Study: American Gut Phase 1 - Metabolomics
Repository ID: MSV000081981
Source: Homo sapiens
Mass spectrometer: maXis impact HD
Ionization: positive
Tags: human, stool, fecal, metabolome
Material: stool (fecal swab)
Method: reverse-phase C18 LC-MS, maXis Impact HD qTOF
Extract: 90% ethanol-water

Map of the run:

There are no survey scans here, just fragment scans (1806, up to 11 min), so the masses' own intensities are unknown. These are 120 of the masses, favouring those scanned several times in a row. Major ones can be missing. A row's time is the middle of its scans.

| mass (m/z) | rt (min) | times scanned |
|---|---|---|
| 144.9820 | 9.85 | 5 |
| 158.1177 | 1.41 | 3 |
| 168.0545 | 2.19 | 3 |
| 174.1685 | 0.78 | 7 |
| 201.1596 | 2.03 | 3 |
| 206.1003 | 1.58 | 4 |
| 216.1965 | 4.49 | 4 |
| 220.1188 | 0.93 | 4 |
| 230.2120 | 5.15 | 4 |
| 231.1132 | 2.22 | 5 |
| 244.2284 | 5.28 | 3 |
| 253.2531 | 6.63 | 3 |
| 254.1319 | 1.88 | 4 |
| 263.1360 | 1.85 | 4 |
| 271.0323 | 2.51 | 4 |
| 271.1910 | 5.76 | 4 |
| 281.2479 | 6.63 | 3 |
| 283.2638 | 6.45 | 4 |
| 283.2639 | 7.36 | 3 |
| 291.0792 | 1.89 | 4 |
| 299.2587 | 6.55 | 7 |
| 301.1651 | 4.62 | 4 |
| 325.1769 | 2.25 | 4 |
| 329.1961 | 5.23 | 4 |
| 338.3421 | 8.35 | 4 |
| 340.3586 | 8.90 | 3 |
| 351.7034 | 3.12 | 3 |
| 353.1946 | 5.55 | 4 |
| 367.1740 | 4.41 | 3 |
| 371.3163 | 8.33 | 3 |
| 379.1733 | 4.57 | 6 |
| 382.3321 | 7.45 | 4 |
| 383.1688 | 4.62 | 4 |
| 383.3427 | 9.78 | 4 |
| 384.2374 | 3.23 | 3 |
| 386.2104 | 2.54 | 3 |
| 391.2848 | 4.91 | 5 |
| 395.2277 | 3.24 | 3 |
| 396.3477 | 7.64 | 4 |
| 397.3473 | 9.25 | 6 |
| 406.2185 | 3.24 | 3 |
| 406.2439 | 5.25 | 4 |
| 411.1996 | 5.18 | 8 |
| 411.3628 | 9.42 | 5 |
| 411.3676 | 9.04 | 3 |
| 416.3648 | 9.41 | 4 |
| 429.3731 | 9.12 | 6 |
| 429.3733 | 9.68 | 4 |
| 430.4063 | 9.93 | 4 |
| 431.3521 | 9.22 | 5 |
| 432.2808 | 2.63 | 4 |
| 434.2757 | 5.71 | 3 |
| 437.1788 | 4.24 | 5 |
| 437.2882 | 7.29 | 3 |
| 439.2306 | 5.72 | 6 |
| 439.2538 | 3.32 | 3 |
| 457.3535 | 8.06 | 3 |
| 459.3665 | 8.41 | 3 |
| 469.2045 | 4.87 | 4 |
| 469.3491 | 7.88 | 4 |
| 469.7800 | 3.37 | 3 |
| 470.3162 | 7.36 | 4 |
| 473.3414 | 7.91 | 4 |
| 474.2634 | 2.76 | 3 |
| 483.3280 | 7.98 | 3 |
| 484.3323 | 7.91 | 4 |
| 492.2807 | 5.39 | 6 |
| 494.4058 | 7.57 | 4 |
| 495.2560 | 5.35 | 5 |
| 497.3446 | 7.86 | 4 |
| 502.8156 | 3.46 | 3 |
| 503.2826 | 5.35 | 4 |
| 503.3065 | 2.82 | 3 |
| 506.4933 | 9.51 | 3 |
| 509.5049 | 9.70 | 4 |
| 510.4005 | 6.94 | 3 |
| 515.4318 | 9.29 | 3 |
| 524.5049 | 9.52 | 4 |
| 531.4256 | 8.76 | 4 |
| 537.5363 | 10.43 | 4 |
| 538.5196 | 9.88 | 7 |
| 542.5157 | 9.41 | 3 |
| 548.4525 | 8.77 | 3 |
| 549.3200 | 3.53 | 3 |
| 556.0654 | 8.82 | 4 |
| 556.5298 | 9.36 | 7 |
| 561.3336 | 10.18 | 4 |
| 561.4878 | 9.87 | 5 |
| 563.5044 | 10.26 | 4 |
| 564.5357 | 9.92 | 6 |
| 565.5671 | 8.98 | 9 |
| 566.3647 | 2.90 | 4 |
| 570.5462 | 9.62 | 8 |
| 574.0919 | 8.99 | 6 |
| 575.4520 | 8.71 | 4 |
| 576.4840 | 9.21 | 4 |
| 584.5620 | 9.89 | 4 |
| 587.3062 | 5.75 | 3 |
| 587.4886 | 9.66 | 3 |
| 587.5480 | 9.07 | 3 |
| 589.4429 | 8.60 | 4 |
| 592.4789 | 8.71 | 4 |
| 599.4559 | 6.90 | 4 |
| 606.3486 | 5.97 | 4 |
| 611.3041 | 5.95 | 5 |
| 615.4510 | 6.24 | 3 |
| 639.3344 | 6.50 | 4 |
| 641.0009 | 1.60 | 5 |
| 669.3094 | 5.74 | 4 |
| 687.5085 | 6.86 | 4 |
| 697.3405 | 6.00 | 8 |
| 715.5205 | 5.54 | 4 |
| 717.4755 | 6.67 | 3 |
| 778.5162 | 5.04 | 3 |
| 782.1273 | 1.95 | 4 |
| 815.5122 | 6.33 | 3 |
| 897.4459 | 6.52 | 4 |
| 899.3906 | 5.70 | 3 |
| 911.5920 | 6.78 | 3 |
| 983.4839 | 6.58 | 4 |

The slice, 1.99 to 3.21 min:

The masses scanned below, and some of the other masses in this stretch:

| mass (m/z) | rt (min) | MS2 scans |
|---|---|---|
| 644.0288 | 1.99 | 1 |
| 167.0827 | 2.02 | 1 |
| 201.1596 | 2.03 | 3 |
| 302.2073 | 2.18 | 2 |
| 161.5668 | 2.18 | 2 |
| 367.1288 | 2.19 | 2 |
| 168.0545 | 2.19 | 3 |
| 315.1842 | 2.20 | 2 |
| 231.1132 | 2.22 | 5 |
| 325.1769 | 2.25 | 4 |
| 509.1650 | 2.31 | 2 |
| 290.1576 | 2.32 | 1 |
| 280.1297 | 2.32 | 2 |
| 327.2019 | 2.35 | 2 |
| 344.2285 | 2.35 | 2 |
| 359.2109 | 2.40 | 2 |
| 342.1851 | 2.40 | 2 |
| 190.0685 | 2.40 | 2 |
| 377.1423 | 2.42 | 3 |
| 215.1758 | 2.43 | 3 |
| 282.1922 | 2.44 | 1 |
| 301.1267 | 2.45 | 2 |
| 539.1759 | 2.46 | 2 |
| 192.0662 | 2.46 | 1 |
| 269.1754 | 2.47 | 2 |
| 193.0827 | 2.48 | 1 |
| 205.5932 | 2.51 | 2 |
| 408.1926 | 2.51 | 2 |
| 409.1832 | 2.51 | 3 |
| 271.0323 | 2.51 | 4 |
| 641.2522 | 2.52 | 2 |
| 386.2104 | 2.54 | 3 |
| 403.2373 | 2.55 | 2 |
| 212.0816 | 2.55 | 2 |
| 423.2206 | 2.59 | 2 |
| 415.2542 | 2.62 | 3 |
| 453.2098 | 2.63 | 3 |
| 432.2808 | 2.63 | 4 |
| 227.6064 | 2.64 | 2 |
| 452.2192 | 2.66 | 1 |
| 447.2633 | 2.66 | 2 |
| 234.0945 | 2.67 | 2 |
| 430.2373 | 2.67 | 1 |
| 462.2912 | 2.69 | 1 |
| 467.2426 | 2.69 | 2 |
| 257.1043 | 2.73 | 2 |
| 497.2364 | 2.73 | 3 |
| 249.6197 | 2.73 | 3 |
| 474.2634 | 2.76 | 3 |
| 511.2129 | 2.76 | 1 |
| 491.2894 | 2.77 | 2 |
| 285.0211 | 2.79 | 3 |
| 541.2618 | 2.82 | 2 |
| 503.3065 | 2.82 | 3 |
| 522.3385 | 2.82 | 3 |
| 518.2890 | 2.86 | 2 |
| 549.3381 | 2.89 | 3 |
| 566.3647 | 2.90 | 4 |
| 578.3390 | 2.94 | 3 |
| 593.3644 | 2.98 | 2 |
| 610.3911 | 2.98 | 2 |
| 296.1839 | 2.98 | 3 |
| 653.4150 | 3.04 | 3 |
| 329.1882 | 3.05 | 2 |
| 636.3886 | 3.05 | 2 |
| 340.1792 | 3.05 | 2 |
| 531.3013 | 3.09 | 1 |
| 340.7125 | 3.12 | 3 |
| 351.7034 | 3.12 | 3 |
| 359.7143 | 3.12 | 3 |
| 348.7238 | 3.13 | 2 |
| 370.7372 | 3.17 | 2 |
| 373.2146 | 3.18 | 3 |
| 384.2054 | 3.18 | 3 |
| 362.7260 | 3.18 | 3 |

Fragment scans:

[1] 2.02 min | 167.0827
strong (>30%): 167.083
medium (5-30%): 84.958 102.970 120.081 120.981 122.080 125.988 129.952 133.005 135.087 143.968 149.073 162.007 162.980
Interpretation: Neutral losses: H2O to 149.073. Low-mass fragments fit 120.081 C8H10N+. Possible markers: 120.081 (phenylalanine immonium).

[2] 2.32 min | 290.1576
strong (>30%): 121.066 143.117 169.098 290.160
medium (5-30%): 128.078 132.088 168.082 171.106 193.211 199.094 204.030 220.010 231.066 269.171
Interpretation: Neutral losses: C3H9NO2 to 199.094. Low-mass fragments fit 121.066 C8H9O+.

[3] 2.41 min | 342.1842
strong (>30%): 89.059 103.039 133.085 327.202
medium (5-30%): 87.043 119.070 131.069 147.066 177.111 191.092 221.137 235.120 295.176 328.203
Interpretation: Likely magnesium adduct ion: MgC18H28N3S+. Estimated probability 0.64.

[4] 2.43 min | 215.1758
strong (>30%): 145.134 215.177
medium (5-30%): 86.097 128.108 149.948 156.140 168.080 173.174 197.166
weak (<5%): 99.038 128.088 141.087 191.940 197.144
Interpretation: Ion C11H23N2O2+, likely [M+H]+ of C11H22N2O2; structure open. Estimated probability 0.96. Likely class: Carboxylic acids and derivatives.
Fragment ions: 215.177 C11H23N2O2+ (precursor); 197.166 C11H21N2O+ (loss of H2O); 145.134 C7H17N2O+ (loss of C4H6O); 128.108 C7H14NO+ (loss of C4H9NO); 86.097 C5H12N+
Structure candidates for C11H22N2O2 [M+H]+, most likely first: CCCC(=O)NCCCCCNC(C)=O (in silico): 11%; N-[3-(butanoylamino)propyl]butanamide, CCCC(=O)NCCCNC(=O)CCC: 6%; other: 83%

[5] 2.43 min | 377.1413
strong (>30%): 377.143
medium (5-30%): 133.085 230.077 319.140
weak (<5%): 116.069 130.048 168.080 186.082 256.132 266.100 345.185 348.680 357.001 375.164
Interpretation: Best ion formula, uncertain: C14H26NaO10+. A better scan would help confirm this.

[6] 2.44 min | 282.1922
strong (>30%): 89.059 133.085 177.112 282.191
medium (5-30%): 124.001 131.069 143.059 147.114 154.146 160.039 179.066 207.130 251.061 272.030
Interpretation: Composition C12H28NO6+; not identified further. A better scan would help confirm this.

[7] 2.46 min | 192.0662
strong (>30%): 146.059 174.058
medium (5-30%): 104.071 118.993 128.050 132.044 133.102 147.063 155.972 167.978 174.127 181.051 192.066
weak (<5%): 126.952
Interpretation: [M+H]+ of C10H9NO3; best candidate, uncertain: (2-oxo-2,3-dihydro-1H-indol-3-yl)acetic acid, O=C(O)CC1C(O)=Nc2ccccc21. A better scan would help confirm this. Estimated probability 0.57.
Fragment ions: 192.066 C10H10NO3+ (precursor); 146.059 C9H8NO+ (loss of CH2O2); 132.044 C8H6NO+ (loss of C2H4O2); 128.050 C9H6N+ (loss of CH2O2 + H2O)
Structure candidates for C10H9NO3 [M+H]+, most likely first: (2-oxo-2,3-dihydro-1H-indol-3-yl)acetic acid, O=C(O)CC1C(O)=Nc2ccccc21: 57%; 5-hydroxyindole-3-acetic acid, O=C(O)Cc1c[nH]c2ccc(O)cc12: 4%; other: 39%

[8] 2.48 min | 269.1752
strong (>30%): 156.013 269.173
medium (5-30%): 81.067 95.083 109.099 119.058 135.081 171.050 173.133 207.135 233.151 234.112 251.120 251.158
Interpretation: Low-mass fragments fit 135.081 C9H11O+.

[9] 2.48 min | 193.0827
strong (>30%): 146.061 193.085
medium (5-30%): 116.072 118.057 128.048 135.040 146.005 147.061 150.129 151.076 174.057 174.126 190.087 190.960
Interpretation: Unassigned.

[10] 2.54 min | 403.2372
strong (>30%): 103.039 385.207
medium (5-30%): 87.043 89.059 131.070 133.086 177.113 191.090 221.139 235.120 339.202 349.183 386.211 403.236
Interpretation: Likely magnesium adduct ion: MgC14H36N4O6Na+. Estimated probability 0.73.

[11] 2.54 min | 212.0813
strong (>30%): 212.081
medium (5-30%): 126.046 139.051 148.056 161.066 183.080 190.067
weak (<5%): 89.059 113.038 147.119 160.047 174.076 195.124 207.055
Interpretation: Best ion formula, uncertain: C12H10N3O+. A better scan would help confirm this.

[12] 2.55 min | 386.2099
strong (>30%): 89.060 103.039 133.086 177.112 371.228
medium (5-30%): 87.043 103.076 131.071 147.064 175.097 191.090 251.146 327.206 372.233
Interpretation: Likely magnesium adduct ion: MgC13H34N2O9+. Estimated probability 0.74.

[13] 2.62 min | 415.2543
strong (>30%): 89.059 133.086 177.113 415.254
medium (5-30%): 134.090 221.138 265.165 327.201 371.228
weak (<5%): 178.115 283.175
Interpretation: [M+H]+ of Nonaethylene glycol (C18H38O10); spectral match. OCCOCCOCCOCCOCCOCCOCCOCCOCCO. (Organic oxygen compounds > Organooxygen compounds).
Fragment ions: 415.254 C18H39O10+ (precursor); 371.228 C16H35O9+ (loss of C2H4O); 327.201 C14H31O8+ (*OCCOCCOCCOCCOCCOCCOCCO); 283.175 C12H27O7+ (*OCCOCCOCCOCCOCCOCCO); 265.165 C12H25O6+ (*CCOCCOCCOCCOCCOCCO); 221.138 C10H21O5+ (*CCOCCOCCOCCOCCO); 177.113 C8H17O4+ (*CCOCCOCCOCCO); 133.086 C6H13O3+ (*CCOCCOCCO); 89.059 C4H9O2+ (*CCOCCO)

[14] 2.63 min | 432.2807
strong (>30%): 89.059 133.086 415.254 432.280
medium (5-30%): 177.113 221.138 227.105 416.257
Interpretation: Appears at about the same time as scan 13, and the two masses fit one molecule, C18H38O10, as [M+H]+ there and [M+NH4]+ here. [M+NH4]+ of C18H38O10, probably Nonaethylene glycol, OCCOCCOCCOCCOCCOCCOCCOCCOCCO. Estimated probability 0.87. Likely class: Organooxygen compounds.
Fragment ions: 432.280 C18H42NO10+ (precursor); 415.254 C18H39O10+ (loss of NH3); 221.138 C10H21O5+ (*CCOCCOCCOCCOCCO); 177.113 C8H17O4+ (*CCOCCOCCOCCO); 133.086 C6H13O3+ (*CCOCCOCCO); 89.059 C4H9O2+ (*CCOCCO)
Structure candidates for C18H38O10 [M+NH4]+, most likely first: Nonaethylene glycol, OCCOCCOCCOCCOCCOCCOCCOCCOCCO: 87%; other: 13%

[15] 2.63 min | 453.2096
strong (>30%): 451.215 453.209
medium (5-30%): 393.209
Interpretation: Appears at about the same time as scan 13, and together they fit one molecule, C18H38O10, as [M+H]+ there and [M+K]+ here. So this ion is probably C18H38KO10+.

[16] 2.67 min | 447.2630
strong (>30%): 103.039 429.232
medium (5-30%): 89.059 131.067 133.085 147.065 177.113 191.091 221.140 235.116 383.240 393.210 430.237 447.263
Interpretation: Low-mass fragments fit 103.039 C4H7O3+, 89.059 C4H9O2+. Possible markers: 89.059 (polyethylene glycol unit).

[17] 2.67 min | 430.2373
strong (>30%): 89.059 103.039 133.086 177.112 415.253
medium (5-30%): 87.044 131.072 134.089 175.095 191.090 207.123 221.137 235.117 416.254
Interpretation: Low-mass fragments fit 103.039 C4H7O3+, 89.059 C4H9O2+, 87.044 C4H7O2+. Possible markers: 89.059 (polyethylene glycol unit).

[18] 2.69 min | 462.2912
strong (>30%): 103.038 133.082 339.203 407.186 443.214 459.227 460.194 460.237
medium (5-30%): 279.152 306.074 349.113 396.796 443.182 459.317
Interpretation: Best ion formula, uncertain: C19H44NO11+. A better scan would help confirm this. Some main peaks are unassigned, so the spectrum may be mixed.

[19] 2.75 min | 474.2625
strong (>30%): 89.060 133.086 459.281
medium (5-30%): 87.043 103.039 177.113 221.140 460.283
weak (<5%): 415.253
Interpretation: Low-mass fragments fit 103.039 C4H7O3+, 89.060 C4H9O2+. Possible markers: 89.060 (polyethylene glycol unit).

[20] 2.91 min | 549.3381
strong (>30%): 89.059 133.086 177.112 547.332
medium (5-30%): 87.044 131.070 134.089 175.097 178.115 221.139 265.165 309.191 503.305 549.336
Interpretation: Low-mass fragments fit 89.059 C4H9O2+, 87.044 C4H7O2+. Possible markers: 89.059 (polyethylene glycol unit).

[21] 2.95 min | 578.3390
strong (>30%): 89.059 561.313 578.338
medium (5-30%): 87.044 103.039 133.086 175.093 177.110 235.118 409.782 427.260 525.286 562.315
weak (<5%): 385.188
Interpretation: Best ion formula, uncertain: C24H52NO14+. Estimated probability 0.57.
Fragment ions: 578.338 C24H52NO14+ (precursor); 561.313 C24H49O14+ (loss of NH3); 235.118 C10H19O6+; 133.086 C6H13O3+; 103.039 C4H7O3+; 89.059 C4H9O2+; 87.044 C4H7O2+
Structure candidates for C24H51NO14 [M+H]+, most likely first: OCCOCCOCCOCCOCCOCC(O)NC(O)COCCOCCOCCOCCOCCO: 12%; other: 88%

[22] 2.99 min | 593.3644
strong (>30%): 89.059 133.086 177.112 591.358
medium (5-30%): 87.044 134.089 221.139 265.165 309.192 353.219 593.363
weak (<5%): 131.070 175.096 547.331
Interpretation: Low-mass fragments fit 89.059 C4H9O2+, 87.044 C4H7O2+. Possible markers: 89.059 (polyethylene glycol unit).

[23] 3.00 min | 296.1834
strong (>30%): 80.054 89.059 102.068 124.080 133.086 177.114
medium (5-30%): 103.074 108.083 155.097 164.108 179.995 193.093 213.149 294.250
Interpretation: Low-mass fragments fit 133.086 C6H13O3+, 89.059 C4H9O2+. Possible markers: 133.086 (polyethylene glycol unit), 89.059 (polyethylene glycol unit).

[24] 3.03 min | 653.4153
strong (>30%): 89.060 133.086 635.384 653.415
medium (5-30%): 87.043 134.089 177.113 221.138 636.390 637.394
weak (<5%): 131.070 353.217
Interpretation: Low-mass fragments fit 89.060 C4H9O2+, 87.043 C4H7O2+. Possible markers: 89.060 (polyethylene glycol unit).

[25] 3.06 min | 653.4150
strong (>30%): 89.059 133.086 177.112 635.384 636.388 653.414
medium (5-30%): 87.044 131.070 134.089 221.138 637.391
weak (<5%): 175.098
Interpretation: Low-mass fragments fit 89.059 C4H9O2+, 87.044 C4H7O2+. Possible markers: 89.059 (polyethylene glycol unit).

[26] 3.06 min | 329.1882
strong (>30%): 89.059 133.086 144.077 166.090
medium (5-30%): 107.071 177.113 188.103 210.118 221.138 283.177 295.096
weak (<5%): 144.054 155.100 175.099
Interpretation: Low-mass fragments fit 107.071 C4H11O3+, 89.059 C4H9O2+. Possible markers: 89.059 (polyethylene glycol unit).

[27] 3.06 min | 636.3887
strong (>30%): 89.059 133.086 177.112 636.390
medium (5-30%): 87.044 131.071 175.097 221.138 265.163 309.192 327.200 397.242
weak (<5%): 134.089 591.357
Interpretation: Low-mass fragments fit 89.059 C4H9O2+, 87.044 C4H7O2+. Possible markers: 89.059 (polyethylene glycol unit).

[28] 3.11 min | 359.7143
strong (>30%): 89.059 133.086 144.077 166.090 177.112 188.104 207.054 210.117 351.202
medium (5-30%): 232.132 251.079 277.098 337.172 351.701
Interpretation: Low-mass fragments fit 89.059 C4H9O2+. Possible markers: 89.059 (polyethylene glycol unit).

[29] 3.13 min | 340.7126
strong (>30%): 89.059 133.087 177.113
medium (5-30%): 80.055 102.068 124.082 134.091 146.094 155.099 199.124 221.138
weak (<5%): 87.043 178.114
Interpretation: Low-mass fragments fit 133.087 C6H13O3+, 89.059 C4H9O2+. Possible markers: 133.087 (polyethylene glycol unit), 89.059 (polyethylene glycol unit).

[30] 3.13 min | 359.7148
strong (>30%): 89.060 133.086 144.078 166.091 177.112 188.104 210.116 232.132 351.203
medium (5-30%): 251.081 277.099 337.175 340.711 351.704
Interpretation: Low-mass fragments fit 89.060 C4H9O2+. Possible markers: 89.060 (polyethylene glycol unit).

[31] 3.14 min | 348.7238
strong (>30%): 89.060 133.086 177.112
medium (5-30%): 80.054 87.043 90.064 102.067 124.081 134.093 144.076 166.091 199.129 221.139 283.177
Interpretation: Low-mass fragments fit 144.076 C5H10N3O2+, 133.086 C6H13O3+, 89.060 C4H9O2+, 87.043 C4H7O2+. Possible markers: 133.086 (polyethylene glycol unit), 89.060 (polyethylene glycol unit).

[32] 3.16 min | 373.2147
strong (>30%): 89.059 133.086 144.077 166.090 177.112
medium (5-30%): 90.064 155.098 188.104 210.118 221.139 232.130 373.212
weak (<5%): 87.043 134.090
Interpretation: Likely magnesium adduct ion: MgC11H33N4O8+. Estimated probability 0.58.

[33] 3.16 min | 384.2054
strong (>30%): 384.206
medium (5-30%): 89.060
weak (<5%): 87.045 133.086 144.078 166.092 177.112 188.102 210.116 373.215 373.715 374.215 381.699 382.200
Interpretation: Low-mass fragments fit 89.060 C4H9O2+, 87.045 C4H7O2+. Possible markers: 89.060 (polyethylene glycol unit).

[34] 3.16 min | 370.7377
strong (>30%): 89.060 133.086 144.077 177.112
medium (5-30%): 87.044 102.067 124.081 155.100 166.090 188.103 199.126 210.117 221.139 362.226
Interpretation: Low-mass fragments fit 133.086 C6H13O3+, 89.060 C4H9O2+, 87.044 C4H7O2+. Possible markers: 133.086 (polyethylene glycol unit), 89.060 (polyethylene glycol unit).

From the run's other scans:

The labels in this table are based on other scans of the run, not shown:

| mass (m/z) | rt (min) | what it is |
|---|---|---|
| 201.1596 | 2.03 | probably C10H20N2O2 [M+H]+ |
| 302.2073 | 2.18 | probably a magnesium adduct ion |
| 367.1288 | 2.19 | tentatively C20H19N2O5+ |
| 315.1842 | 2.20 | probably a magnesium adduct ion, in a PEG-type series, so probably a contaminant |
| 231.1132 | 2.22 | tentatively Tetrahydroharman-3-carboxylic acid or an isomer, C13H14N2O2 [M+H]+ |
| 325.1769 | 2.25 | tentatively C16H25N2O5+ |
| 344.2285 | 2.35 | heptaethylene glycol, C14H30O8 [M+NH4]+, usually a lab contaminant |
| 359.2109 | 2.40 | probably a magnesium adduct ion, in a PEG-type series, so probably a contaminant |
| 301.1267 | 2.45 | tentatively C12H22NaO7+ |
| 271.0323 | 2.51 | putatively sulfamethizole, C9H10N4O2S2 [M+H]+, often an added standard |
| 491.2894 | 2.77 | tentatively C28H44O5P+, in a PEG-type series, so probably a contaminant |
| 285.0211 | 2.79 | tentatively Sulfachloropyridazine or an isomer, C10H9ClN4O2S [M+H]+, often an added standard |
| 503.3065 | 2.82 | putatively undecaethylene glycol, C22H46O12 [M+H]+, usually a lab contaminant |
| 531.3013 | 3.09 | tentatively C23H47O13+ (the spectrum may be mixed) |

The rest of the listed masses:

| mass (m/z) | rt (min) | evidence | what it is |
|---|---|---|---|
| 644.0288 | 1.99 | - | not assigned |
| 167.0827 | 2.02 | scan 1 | not assigned |
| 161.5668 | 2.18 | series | likely an ethoxylated polymer, in a series with steps of C2H4O |
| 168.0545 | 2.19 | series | likely an ethoxylated polymer, in a series with steps of C2H4O |
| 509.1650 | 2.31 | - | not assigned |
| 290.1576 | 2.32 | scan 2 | not assigned |
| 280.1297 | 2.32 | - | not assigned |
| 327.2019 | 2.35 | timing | probably [M+H]+ of the molecule that gives 344.2285 (heptaethylene glycol), usually a lab contaminant |
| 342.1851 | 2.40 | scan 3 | probably a magnesium adduct ion, in a PEG-type series, so probably a contaminant |
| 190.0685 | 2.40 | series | likely an ethoxylated polymer, in a series with steps of C2H4O |
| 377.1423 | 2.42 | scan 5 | tentatively C14H26NaO10+ |
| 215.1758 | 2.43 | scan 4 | probably C11H22N2O2 [M+H]+ |
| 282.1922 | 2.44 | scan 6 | probably C12H28NO6+ |
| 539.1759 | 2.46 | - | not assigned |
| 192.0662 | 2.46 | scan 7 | tentatively (2-oxo-2,3-dihydro-1H-indol-3-yl)acetic acid, C10H9NO3 [M+H]+ |
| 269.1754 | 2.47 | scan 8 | not assigned |
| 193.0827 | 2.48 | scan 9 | not assigned |
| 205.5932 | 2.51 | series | likely an ethoxylated polymer, in a series with steps of C2H4O |
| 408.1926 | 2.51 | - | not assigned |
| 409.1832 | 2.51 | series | likely an ethoxylated polymer, in a series with steps of C2H4O |
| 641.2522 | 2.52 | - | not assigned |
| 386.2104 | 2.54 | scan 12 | probably a magnesium adduct ion, in a PEG-type series, so probably a contaminant |
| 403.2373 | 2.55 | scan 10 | probably a magnesium adduct ion, in a PEG-type series, so probably a contaminant |
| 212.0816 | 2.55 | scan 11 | tentatively C12H10N3O+ |
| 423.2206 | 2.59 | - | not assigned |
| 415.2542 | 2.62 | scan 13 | putatively Nonaethylene glycol, C18H38O10 [M+H]+, usually a lab contaminant |
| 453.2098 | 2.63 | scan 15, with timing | probably [M+K]+ of the molecule that gives 415.2542 (putatively Nonaethylene glycol), usually a lab contaminant |
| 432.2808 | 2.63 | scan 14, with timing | probably [M+NH4]+ of the molecule that gives 415.2542 (putatively Nonaethylene glycol), usually a lab contaminant |
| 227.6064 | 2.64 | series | likely an ethoxylated polymer, in a series with steps of C2H4O |
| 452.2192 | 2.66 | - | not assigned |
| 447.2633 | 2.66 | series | likely an ethoxylated polymer, in a series with steps of C2H4O |
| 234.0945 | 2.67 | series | likely an ethoxylated polymer, in a series with steps of C2H4O |
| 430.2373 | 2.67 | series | likely an ethoxylated polymer, in a series with steps of C2H4O |
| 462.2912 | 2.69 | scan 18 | tentatively C19H44NO11+ (the spectrum may be mixed) |
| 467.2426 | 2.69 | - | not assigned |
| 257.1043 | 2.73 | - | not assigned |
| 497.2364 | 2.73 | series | likely an ethoxylated polymer, in a series with steps of C2H4O |
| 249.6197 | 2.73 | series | likely an ethoxylated polymer, in a series with steps of C2H4O |
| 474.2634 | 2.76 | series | likely an ethoxylated polymer, in a series with steps of C2H4O |
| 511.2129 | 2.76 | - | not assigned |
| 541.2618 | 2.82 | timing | probably [M+K]+ of the molecule that gives 503.3065 (putatively undecaethylene glycol), usually a lab contaminant |
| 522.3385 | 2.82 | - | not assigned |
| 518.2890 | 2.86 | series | likely an ethoxylated polymer, in a series with steps of C2H4O |
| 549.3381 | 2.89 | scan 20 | not assigned |
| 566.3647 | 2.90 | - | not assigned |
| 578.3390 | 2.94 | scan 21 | tentatively C24H52NO14+ |
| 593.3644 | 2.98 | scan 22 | not assigned |
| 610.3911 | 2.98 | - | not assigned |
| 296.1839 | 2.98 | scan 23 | not assigned |
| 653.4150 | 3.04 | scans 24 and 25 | not assigned |
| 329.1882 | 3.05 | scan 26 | not assigned |
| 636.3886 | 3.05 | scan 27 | not assigned |
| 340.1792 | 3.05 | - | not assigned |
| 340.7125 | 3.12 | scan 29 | not assigned |
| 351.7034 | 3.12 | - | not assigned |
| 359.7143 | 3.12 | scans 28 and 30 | not assigned |
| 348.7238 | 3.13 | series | likely an ethoxylated polymer, in a series with steps of C2H4O |
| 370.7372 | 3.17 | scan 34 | not assigned |
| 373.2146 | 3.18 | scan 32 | probably a magnesium adduct ion |
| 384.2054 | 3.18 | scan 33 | not assigned |
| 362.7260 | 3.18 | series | likely an ethoxylated polymer, in a series with steps of C2H4O |

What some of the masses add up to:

- At 2.35 min, 2 masses probably come from one molecule, heptaethylene glycol (C14H30O8), usually a lab contaminant: 344.2285 [M+NH4]+ and 327.2019 [M+H]+.
- At 2.62 min, 3 masses probably come from one molecule, putatively Nonaethylene glycol (C18H38O10), usually a lab contaminant: 415.2542 [M+H]+, 432.2808 [M+NH4]+ and 453.2098 [M+K]+.
- At 2.82 min, 2 masses probably come from one molecule, putatively undecaethylene glycol (C22H46O12), usually a lab contaminant: 503.3065 [M+H]+ and 541.2618 [M+K]+.